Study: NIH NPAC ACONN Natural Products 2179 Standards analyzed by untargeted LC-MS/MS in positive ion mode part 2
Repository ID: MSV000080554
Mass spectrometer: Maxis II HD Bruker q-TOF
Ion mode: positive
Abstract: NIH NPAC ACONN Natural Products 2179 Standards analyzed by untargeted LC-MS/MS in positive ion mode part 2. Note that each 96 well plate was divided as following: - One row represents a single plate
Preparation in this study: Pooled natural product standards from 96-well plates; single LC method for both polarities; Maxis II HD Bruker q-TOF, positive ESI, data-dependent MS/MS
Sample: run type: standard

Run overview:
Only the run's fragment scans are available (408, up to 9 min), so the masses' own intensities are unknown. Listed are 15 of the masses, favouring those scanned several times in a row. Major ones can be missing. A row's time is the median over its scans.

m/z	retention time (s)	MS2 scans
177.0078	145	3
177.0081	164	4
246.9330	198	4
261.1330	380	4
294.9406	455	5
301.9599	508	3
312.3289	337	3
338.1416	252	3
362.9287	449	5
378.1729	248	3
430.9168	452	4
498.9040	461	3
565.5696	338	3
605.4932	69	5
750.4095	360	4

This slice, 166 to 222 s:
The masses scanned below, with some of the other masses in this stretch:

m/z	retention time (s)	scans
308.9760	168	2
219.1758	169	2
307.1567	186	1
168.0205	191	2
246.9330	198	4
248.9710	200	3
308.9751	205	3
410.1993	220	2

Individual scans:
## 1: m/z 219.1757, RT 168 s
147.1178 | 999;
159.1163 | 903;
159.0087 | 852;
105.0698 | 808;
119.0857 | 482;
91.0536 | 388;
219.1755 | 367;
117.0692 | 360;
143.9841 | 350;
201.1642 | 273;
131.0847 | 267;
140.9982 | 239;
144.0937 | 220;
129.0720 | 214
The ion is C15H23O+.

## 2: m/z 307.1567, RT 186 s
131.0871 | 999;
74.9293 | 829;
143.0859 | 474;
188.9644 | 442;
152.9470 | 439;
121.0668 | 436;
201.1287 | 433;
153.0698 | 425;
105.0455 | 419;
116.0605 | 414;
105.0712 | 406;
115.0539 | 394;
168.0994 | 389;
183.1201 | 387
The ion is C17H23O5+. Likely class: Prenol lipids.

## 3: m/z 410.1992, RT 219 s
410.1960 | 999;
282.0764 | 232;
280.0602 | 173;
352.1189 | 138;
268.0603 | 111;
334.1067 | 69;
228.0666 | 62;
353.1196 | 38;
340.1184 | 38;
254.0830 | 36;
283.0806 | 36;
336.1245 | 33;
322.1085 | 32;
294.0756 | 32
C24H28NO5+; most likely C24H27NO5 as [M+H]+. No structure assigned. Likely class: Quinolines and derivatives.
Structure candidates for C24H27NO5 [M+H]+, most likely first:
  0.26 CC(C)=CCc1c2c(c(O)c3c(=O)c4cccc(O)c4n(C)c13)CC(C(C)(C)O)O2
  0.74 something else

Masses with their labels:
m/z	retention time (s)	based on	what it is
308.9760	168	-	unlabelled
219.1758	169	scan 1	C15H23O+
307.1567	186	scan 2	C17H23O5+
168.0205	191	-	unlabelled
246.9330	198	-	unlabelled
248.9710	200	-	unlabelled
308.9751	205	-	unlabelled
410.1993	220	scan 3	probably C24H27NO5 [M+H]+